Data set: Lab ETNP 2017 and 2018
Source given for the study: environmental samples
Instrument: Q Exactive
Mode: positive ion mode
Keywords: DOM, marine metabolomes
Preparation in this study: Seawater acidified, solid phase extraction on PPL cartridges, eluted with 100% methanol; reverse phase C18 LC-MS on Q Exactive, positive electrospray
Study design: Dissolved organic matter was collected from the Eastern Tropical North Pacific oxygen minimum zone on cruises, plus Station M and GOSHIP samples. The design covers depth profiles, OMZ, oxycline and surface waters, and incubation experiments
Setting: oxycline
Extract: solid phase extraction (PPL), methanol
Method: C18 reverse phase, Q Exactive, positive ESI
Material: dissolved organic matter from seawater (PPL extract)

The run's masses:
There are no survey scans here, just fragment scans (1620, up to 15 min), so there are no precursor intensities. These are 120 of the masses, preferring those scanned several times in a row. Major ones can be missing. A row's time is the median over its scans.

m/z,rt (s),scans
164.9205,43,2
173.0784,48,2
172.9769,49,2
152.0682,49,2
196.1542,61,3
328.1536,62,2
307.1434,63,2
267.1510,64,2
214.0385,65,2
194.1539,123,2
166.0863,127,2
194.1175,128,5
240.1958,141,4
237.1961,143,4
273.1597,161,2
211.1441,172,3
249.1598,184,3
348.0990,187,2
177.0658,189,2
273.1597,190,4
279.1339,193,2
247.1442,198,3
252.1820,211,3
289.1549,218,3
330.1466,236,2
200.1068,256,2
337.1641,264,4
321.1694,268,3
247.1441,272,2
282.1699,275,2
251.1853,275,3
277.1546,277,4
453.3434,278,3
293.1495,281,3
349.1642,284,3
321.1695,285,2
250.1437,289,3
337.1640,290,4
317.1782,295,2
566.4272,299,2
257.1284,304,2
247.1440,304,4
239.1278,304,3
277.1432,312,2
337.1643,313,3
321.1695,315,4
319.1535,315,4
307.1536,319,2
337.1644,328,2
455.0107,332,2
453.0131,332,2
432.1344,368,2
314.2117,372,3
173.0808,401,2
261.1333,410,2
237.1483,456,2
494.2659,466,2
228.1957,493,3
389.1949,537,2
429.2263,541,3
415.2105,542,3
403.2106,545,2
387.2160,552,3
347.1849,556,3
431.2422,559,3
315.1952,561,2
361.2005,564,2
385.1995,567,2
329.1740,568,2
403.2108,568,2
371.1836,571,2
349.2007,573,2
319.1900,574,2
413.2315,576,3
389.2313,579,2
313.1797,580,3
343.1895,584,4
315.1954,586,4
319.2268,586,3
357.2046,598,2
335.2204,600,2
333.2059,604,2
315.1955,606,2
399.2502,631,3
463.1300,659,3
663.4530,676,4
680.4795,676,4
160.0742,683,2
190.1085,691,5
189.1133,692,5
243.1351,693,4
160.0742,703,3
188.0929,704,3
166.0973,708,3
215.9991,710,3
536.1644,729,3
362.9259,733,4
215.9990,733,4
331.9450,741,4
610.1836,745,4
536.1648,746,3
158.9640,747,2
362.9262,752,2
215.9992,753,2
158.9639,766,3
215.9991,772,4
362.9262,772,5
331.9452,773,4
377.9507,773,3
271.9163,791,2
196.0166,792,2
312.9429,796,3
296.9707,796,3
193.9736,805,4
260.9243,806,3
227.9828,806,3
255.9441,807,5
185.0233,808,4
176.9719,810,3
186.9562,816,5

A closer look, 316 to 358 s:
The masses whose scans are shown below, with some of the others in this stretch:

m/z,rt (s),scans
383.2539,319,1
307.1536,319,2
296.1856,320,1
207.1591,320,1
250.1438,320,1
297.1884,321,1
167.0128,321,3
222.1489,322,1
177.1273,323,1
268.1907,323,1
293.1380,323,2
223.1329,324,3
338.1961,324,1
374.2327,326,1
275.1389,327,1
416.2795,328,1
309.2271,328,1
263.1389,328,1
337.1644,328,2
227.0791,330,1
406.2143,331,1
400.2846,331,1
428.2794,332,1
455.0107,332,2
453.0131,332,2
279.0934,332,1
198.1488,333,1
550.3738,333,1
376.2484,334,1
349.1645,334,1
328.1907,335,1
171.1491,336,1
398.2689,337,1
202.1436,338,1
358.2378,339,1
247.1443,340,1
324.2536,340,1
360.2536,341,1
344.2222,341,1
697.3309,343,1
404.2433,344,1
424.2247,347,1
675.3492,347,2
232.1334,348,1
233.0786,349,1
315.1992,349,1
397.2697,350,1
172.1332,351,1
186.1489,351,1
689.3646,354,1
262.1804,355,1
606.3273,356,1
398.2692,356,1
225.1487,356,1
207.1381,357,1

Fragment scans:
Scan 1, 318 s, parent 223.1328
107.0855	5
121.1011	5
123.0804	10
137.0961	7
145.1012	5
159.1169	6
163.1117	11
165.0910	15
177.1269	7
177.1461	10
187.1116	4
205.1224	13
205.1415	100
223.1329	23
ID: Ion C13H19O3+, likely [M+H]+ of C13H18O3; structure open.

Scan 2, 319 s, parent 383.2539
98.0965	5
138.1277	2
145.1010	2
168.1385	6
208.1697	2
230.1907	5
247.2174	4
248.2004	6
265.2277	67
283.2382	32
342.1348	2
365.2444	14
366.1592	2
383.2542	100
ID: Ion C20H35N2O5+, likely [M+H]+ of C20H34N2O5; structure open.
Assigned peaks:
m/z 98.0965 C6H12N+
m/z 168.1385 C10H18NO+
m/z 230.1907 C16H24N+
m/z 247.2174 C16H27N2+
m/z 248.2004 C16H26NO+
m/z 265.2277 C16H29N2O+
m/z 283.2382 C16H31N2O2+
m/z 365.2444 C20H33N2O4+ loss of H2O
m/z 383.2542 precursor

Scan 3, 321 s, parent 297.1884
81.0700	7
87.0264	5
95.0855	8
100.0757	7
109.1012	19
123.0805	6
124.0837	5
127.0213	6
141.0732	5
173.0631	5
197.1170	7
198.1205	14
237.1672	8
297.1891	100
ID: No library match. No formula scored well. Precursor loses C2H4O2 to 237.1672. Fragments with one fitting formula: 123.0805 C8H11O+, 109.1012 C8H13+, 100.0757 C5H10NO+, 95.0855 C7H11+, 81.0700 C6H9+.

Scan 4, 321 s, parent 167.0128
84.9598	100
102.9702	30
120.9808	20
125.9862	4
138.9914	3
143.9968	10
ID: Reads as inorganic or metal-containing ion.

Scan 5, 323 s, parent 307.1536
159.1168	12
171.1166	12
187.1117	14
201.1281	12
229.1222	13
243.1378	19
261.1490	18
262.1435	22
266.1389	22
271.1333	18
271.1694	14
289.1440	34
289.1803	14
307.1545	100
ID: Ion C17H23O5+, likely [M+H]+ of C17H22O5; structure open.
Ranked candidates for C17H22O5 [M+H]+:
Tenulin, CC1CC2OC(=O)C3(C)C2C(OC3(C)O)C2(C)C(=O)C=CC12 (0.34)
CC1CCC23C4C(=O)OC2(C1)OC1OC(=O)C4C1(C)C3(C)C (0.05)
CC1CCC2C(=C3CC3)C(=O)OC3OC4(C)CCC1C32OO4 (0.05)
none of these (0.56)
Assigned peaks:
m/z 159.1168 C12H15+
m/z 171.1166 C13H15+
m/z 187.1117 C13H15O+
m/z 201.1281 C14H17O+
m/z 229.1222 C15H17O2+ loss of C2H6O3
m/z 243.1378 C16H19O2+ loss of CH2O2 + H2O
m/z 261.1490 C16H21O3+ loss of CH2O2
m/z 271.1333 C17H19O3+ loss of 2 H2O
m/z 289.1440 C17H21O4+ loss of H2O
m/z 307.1545 precursor

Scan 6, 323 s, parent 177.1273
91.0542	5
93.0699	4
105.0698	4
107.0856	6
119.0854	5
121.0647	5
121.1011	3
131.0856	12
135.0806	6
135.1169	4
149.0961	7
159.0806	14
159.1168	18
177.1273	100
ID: The ion is C12H17O+.
Assigned peaks:
m/z 91.0542 C7H7+ loss of C5H10O
m/z 93.0699 C7H9+ loss of C5H8O
m/z 105.0698 C8H9+ loss of C4H8O
m/z 107.0856 C8H11+ loss of C4H6O
m/z 119.0854 C9H11+ loss of C3H6O
m/z 121.0647 C8H9O+ loss of C4H8
m/z 121.1011 C9H13+ loss of C3H4O
m/z 131.0856 C10H11+ loss of C2H6O
m/z 135.0806 C9H11O+ loss of C3H6
m/z 135.1169 C10H15+ loss of C2H2O
m/z 149.0961 C10H13O+ loss of C2H4
m/z 159.1168 C12H15+ loss of H2O
m/z 177.1273 precursor

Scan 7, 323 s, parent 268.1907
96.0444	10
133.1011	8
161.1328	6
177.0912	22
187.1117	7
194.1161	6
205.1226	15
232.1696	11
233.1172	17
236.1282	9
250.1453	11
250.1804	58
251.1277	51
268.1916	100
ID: Ion C15H26NO3+, likely [M+H]+ of C15H25NO3; structure open.

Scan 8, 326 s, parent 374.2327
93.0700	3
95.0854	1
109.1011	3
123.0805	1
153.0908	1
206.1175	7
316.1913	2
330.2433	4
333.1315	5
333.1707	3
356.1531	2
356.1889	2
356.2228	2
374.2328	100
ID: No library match. No formula scored well. Precursor loses H2O to 356.2228, CO2 to 330.2433. Fragments with one fitting formula: 123.0805 C8H11O+, 109.1011 C8H13+, 95.0854 C7H11+, 93.0700 C7H9+.

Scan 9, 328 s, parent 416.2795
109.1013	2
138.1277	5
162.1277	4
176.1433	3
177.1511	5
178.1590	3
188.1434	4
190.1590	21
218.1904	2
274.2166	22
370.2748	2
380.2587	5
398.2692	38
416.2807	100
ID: Ion C25H38NO4+, likely [M+H]+ of C25H37NO4; structure open.
Ranked candidates for C25H37NO4 [M+H]+:
Phomacin C, CC1=CC2C=C(C)C(C)C3C(CC(C)C)NC(=O)C23C(=O)C=CC(O)CC(CO)C1 (0.09)
Cytochrysin B, CC1=CC2C=C(C)C(C)C3C(CC(C)C)NC(=O)C23OC(=O)C=CC(O)CC(C)C1 (0.04)
none of these (0.87)
Assigned peaks:
m/z 109.1013 C8H13+
m/z 138.1277 C9H16N+
m/z 162.1277 C11H16N+
m/z 176.1433 C12H18N+
m/z 177.1511 C12H19N+•
m/z 178.1590 C12H20N+
m/z 188.1434 C13H18N+
m/z 190.1590 C13H20N+
m/z 218.1904 C15H24N+
m/z 274.2166 C18H28NO+
m/z 370.2748 C24H36NO2+ loss of CH2O2
m/z 380.2587 C25H34NO2+ loss of 2 H2O
m/z 398.2692 C25H36NO3+ loss of H2O
m/z 416.2807 precursor

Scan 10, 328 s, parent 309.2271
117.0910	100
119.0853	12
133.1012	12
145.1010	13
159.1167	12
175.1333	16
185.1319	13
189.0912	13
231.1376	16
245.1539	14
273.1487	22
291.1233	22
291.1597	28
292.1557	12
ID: The ion is C15H33O6+. A better scan would help confirm this.

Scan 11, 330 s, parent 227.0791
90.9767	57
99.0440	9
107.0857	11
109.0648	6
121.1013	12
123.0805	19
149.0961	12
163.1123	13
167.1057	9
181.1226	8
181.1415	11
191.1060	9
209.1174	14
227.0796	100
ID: The ion is C11H12N2NaO2+. A better scan would help confirm this.

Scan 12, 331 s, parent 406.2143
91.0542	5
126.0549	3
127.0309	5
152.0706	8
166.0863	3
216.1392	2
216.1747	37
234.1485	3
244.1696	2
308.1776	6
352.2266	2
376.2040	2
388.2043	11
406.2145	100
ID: [M+H]+ of C23H32ClNO3; a weak lead is halichlorine, CC1C=CC(O)C=C(Cl)CCOC(=O)C2=CCC3CCCC4(CCCC14)N3C2 or something close to it.
Ranked candidates for C23H32ClNO3 [M+H]+:
halichlorine, CC1C=CC(O)C=C(Cl)CCOC(=O)C2=CCC3CCCC4(CCCC14)N3C2 (0.27)
none of these (0.73)
Assigned peaks:
m/z 91.0542 C7H7+
m/z 126.0549 C6H8NO2+
m/z 127.0309 C7H8Cl+
m/z 152.0706 C8H10NO2+
m/z 166.0863 C9H12NO2+
m/z 216.1392 C14H18NO+
m/z 216.1747 C15H22N+
m/z 234.1485 C14H20NO2+
m/z 244.1696 C16H22NO+
m/z 308.1776 C18H27ClNO+ loss of C5H6O2
m/z 352.2266 C23H30NO2+
m/z 376.2040 C22H31ClNO2+ loss of CH2O
m/z 388.2043 C23H31ClNO2+ loss of H2O
m/z 406.2145 precursor

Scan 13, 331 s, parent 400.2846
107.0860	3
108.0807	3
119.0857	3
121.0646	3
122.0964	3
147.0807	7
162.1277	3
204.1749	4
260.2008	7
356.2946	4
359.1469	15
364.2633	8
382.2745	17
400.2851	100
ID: The ion is C25H38NO3+.
Assigned peaks:
m/z 107.0860 C8H11+
m/z 108.0807 C7H10N+
m/z 119.0857 C9H11+
m/z 121.0646 C8H9O+
m/z 122.0964 C8H12N+
m/z 147.0807 C10H11O+
m/z 162.1277 C11H16N+
m/z 204.1749 C14H22N+
m/z 260.2008 C17H26NO+
m/z 356.2946 C24H38NO+ loss of CO2
m/z 364.2633 C25H34NO+ loss of 2 H2O
m/z 382.2745 C25H36NO2+ loss of H2O
m/z 400.2851 precursor

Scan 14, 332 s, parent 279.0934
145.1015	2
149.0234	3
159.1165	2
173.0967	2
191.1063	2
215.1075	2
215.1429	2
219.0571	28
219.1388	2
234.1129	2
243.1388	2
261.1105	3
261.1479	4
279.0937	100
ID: The ion is C18H16OP+. A better scan would help confirm this.

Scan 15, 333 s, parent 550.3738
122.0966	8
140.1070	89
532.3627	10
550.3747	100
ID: Tentative composition C31H52NO7+.
Assigned peaks:
m/z 122.0966 C8H12N+
m/z 140.1070 C8H14NO+
m/z 532.3627 C31H50NO6+ loss of H2O
m/z 550.3747 precursor

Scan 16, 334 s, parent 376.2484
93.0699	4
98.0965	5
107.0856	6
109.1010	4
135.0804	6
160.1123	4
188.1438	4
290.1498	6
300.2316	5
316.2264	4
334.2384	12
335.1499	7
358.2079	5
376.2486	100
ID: Ion C22H34NO4+, likely [M+H]+ of C22H33NO4; structure open.
Assigned peaks:
m/z 93.0699 C7H9+
m/z 98.0965 C6H12N+
m/z 107.0856 C8H11+
m/z 109.1010 C8H13+
m/z 135.0804 C9H11O+
m/z 160.1123 C11H14N+
m/z 188.1438 C13H18N+
m/z 300.2316 C20H30NO+ loss of C2H4O3
m/z 316.2264 C20H30NO2+ loss of C2H4O2
m/z 334.2384 C20H32NO3+ loss of C2H2O
m/z 376.2486 precursor

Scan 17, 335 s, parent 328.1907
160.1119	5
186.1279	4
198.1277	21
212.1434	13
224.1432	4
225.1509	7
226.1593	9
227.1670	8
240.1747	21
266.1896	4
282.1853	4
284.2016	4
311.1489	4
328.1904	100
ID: The ion is C20H26NO3+.
Assigned peaks:
m/z 160.1119 C11H14N+
m/z 186.1279 C13H16N+
m/z 198.1277 C14H16N+
m/z 212.1434 C15H18N+
m/z 224.1432 C16H18N+
m/z 225.1509 C16H19N+•
m/z 226.1593 C16H20N+
m/z 227.1670 C16H21N+•
m/z 240.1747 C17H22N+ loss of C3H4O3
m/z 266.1896 C19H24N+ loss of CH2O3
m/z 282.1853 C19H24NO+ loss of CH2O2
m/z 284.2016 C19H26NO+ loss of CO2
m/z 328.1904 precursor

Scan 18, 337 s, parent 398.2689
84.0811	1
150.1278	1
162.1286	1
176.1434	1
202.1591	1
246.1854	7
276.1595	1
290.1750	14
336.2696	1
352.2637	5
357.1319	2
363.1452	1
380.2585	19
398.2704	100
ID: The ion is C25H36NO3+.
Assigned peaks:
m/z 84.0811 C5H10N+
m/z 202.1591 C14H20N+
m/z 246.1854 C16H24NO+
m/z 276.1595 C16H22NO3+
m/z 290.1750 C17H24NO3+
m/z 336.2696 C24H34N+ loss of CH2O3
m/z 352.2637 C24H34NO+ loss of CH2O2
m/z 380.2585 C25H34NO2+ loss of H2O
m/z 398.2704 precursor

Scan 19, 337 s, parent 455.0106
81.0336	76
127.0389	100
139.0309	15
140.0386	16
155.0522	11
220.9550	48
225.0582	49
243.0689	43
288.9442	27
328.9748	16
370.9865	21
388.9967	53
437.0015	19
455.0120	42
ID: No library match. Ranked ion formulas (unconfirmed): C18H17O8P2S+ 0.09. Precursor loses H2O to 437.0015. Fragments with one fitting formula: 127.0389 C6H7O3+, 81.0336 C5H5O+.

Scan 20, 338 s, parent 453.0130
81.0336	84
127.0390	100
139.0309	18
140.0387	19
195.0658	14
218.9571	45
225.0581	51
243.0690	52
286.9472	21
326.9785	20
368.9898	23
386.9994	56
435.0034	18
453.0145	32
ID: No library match. No formula scored well. Precursor loses H2O to 435.0034. Fragments with one fitting formula: 127.0390 C6H7O3+, 81.0336 C5H5O+.

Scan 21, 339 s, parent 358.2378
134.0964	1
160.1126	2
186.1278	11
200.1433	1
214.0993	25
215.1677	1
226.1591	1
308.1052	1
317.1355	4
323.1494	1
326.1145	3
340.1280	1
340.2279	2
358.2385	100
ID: Ion C22H32NO3+, likely [M+H]+ of C22H31NO3; structure open.
Ranked candidates for C22H31NO3 [M+H]+:
Songorine, C=C1C2CC3(C1O)C1CC4C5(C)CCC(O)C4(C1N(CC)C5)C3CC2=O (0.07)
C=C1C2CC3(C1O)C1CC4C5(C)CCC6OC5N(CC)C1C64C3CC2O (0.04)
none of these (0.89)
Assigned peaks:
m/z 134.0964 C9H12N+
m/z 160.1126 C11H14N+
m/z 186.1278 C13H16N+
m/z 200.1433 C14H18N+
m/z 214.0993 C14H14O2+•
m/z 226.1591 C16H20N+
m/z 340.2279 C22H30NO2+ loss of H2O
m/z 358.2385 precursor

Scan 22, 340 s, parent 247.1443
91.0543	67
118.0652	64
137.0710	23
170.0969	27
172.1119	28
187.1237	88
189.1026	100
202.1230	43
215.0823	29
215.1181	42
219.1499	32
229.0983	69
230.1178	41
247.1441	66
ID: Tentative composition C14H19N2O2+. A better scan would help confirm this.
Assigned peaks:
m/z 91.0543 C7H7+
m/z 118.0652 C8H8N+
m/z 137.0710 C7H9N2O+
m/z 170.0969 C12H12N+ loss of C2H7NO2
m/z 172.1119 C12H14N+ loss of C2H5NO2
m/z 187.1237 C12H15N2+ loss of C2H4O2
m/z 189.1026 C11H13N2O+ loss of C3H6O
m/z 202.1230 C13H16NO+ loss of CH3NO
m/z 215.1181 C13H15N2O+ loss of CH4O
m/z 219.1499 C13H19N2O+ loss of CO
m/z 230.1178 C14H16NO2+ loss of NH3
m/z 247.1441 precursor

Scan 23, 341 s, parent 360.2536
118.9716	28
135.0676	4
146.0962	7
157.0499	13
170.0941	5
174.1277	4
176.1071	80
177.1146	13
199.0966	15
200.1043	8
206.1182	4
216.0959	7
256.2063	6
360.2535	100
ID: Tentative composition C22H34NO3+.
Assigned peaks:
m/z 146.0962 C10H12N+
m/z 174.1277 C12H16N+
m/z 176.1071 C11H14NO+
m/z 206.1182 C12H16NO2+
m/z 256.2063 C18H26N+
m/z 360.2535 precursor

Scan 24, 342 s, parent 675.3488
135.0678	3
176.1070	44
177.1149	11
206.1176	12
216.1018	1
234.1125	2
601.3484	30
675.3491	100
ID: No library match. Ranked ion formulas (unconfirmed): C35H51N2O11+ 0.24. Precursor loses C2H2O3 to 601.3484.

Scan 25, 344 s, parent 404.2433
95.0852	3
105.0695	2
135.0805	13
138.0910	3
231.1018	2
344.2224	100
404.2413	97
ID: Ion C23H34NO5+, likely [M+H]+ of C23H33NO5; structure open.
Assigned peaks:
m/z 135.0805 C9H11O+
m/z 344.2224 C21H30NO3+ loss of C2H4O2
m/z 404.2413 precursor

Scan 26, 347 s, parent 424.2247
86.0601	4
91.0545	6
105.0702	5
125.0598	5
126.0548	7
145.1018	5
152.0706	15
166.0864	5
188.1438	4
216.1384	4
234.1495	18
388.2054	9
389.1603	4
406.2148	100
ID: Ion C23H35ClNO4+, likely [M+H]+ of C23H34ClNO4; structure open.
Assigned peaks:
m/z 86.0601 C4H8NO+
m/z 91.0545 C7H7+
m/z 105.0702 C8H9+
m/z 125.0598 C7H9O2+
m/z 126.0548 C6H8NO2+
m/z 145.1018 C11H13+
m/z 152.0706 C8H10NO2+
m/z 166.0864 C9H12NO2+
m/z 188.1438 C13H18N+
m/z 216.1384 C14H18NO+
m/z 234.1495 C14H20NO2+
m/z 406.2148 C23H33ClNO3+ loss of H2O

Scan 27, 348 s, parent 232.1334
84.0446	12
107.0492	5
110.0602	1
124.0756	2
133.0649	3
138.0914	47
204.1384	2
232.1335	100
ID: Ion C14H18NO2+, likely [M+H]+ of C14H17NO2; structure open.
Assigned peaks:
m/z 84.0446 C4H6NO+
m/z 107.0492 C7H7O+
m/z 133.0649 C9H9O+ loss of C5H9NO
m/z 138.0914 C8H12NO+ loss of C6H6O
m/z 204.1384 C13H18NO+ loss of CO
m/z 232.1335 precursor

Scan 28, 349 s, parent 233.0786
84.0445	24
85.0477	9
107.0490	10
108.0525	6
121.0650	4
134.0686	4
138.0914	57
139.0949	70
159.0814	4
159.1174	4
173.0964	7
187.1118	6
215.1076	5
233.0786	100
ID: Tentative composition C11H14NaO4+. A better scan would help confirm this.

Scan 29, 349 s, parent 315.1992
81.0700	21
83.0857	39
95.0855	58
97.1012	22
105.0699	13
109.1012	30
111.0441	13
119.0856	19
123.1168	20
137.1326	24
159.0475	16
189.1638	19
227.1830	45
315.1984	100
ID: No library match. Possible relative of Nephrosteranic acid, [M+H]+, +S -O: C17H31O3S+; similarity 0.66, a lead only. Ranked ion formulas (unconfirmed): C17H31O3S+ 0.41. Fragments with one fitting formula: 137.1326 C10H17+, 123.1168 C9H15+, 111.0441 C6H7O2+, 109.1012 C8H13+, 105.0699 C8H9+, 97.1012 C7H13+, 95.0855 C7H11+, 83.0857 C6H11+, 81.0700 C6H9+.

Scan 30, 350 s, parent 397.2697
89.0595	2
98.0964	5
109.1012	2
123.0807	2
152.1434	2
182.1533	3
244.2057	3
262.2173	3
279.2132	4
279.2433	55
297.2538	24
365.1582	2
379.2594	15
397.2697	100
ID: Tentative composition C21H37N2O5+.
Assigned peaks:
m/z 98.0964 C6H12N+
m/z 123.0807 C8H11O+
m/z 182.1533 C11H20NO+
m/z 244.2057 C17H26N+
m/z 262.2173 C17H28NO+
m/z 279.2433 C17H31N2O+
m/z 297.2538 C17H33N2O2+
m/z 379.2594 C21H35N2O4+ loss of H2O
m/z 397.2697 precursor

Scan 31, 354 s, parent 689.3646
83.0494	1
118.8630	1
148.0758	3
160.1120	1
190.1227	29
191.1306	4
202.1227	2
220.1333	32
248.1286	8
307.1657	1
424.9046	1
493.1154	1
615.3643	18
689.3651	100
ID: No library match. Ranked ion formulas (unconfirmed): C36H53N2O11+ 0.17. Precursor loses C2H2O3 to 615.3643.

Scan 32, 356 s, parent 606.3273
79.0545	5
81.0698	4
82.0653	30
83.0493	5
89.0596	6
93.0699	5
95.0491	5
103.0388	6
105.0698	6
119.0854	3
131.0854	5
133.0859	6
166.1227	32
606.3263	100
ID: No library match. Ranked ion formulas (unconfirmed): C32H48NO10+ 0.77. Under C32H48NO10+: fragment formulas: 166.1227 C10H16NO+, 133.0859 C6H13O3+, 131.0854 C10H11+, 119.0854 C9H11+, 105.0698 C8H9+, 103.0388 C4H7O3+, 95.0491 C6H7O+, 93.0699 C7H9+, 89.0596 C4H9O2+, 83.0493 C5H7O+, 81.0698 C6H9+, 79.0545 C6H7+.

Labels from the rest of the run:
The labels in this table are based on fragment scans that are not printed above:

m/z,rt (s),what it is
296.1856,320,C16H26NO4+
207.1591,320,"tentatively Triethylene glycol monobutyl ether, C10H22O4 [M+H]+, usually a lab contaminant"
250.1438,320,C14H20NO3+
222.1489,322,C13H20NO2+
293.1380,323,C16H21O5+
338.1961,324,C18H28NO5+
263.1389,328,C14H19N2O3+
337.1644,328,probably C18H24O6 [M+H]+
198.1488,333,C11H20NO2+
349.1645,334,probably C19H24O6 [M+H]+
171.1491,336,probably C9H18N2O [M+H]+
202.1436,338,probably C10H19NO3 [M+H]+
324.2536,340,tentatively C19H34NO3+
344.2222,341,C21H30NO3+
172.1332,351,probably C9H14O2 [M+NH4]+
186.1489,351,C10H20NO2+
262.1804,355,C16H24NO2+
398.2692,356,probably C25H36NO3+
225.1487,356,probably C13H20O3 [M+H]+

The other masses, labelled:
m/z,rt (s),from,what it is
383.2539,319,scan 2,probably C20H34N2O5 [M+H]+
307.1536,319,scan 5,probably C17H22O5 [M+H]+
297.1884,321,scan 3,not assigned
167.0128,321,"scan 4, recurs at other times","probably an inorganic or metal-containing ion (perhaps background, or a peak's tail)"
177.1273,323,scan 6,C12H17O+
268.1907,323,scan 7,probably C15H25NO3 [M+H]+
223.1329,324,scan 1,probably C13H18O3 [M+H]+
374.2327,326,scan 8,not assigned
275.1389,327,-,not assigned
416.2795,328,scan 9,probably C25H37NO4 [M+H]+
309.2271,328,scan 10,probably C15H33O6+
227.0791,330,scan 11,probably C11H12N2NaO2+
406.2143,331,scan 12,"tentatively halichlorine or an isomer, C23H32ClNO3 [M+H]+"
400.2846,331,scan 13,C25H38NO3+
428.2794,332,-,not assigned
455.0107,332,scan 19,not assigned
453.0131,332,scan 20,not assigned
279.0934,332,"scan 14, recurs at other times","probably C18H16OP+ (perhaps background, or a peak's tail)"
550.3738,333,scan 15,tentatively C31H52NO7+
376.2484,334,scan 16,probably C22H33NO4 [M+H]+
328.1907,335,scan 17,C20H26NO3+
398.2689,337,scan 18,C25H36NO3+
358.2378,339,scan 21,probably C22H31NO3 [M+H]+
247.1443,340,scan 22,tentatively C14H19N2O2+
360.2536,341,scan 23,tentatively C22H34NO3+
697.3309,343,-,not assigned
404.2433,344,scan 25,probably C23H33NO5 [M+H]+
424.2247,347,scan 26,probably C23H34ClNO4 [M+H]+
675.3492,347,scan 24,not assigned
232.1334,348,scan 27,probably C14H17NO2 [M+H]+
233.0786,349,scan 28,tentatively C11H14NaO4+
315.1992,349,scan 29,not assigned
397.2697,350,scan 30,tentatively C21H37N2O5+
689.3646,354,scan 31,not assigned
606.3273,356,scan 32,not assigned
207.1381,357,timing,probably [M+H-H2O]+ of the molecule that gives 225.1487 (C13H20O3)

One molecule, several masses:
- At 356 s, 2 masses probably come from one molecule, C13H20O3: 225.1487 [M+H]+ and 207.1381 [M+H-H2O]+.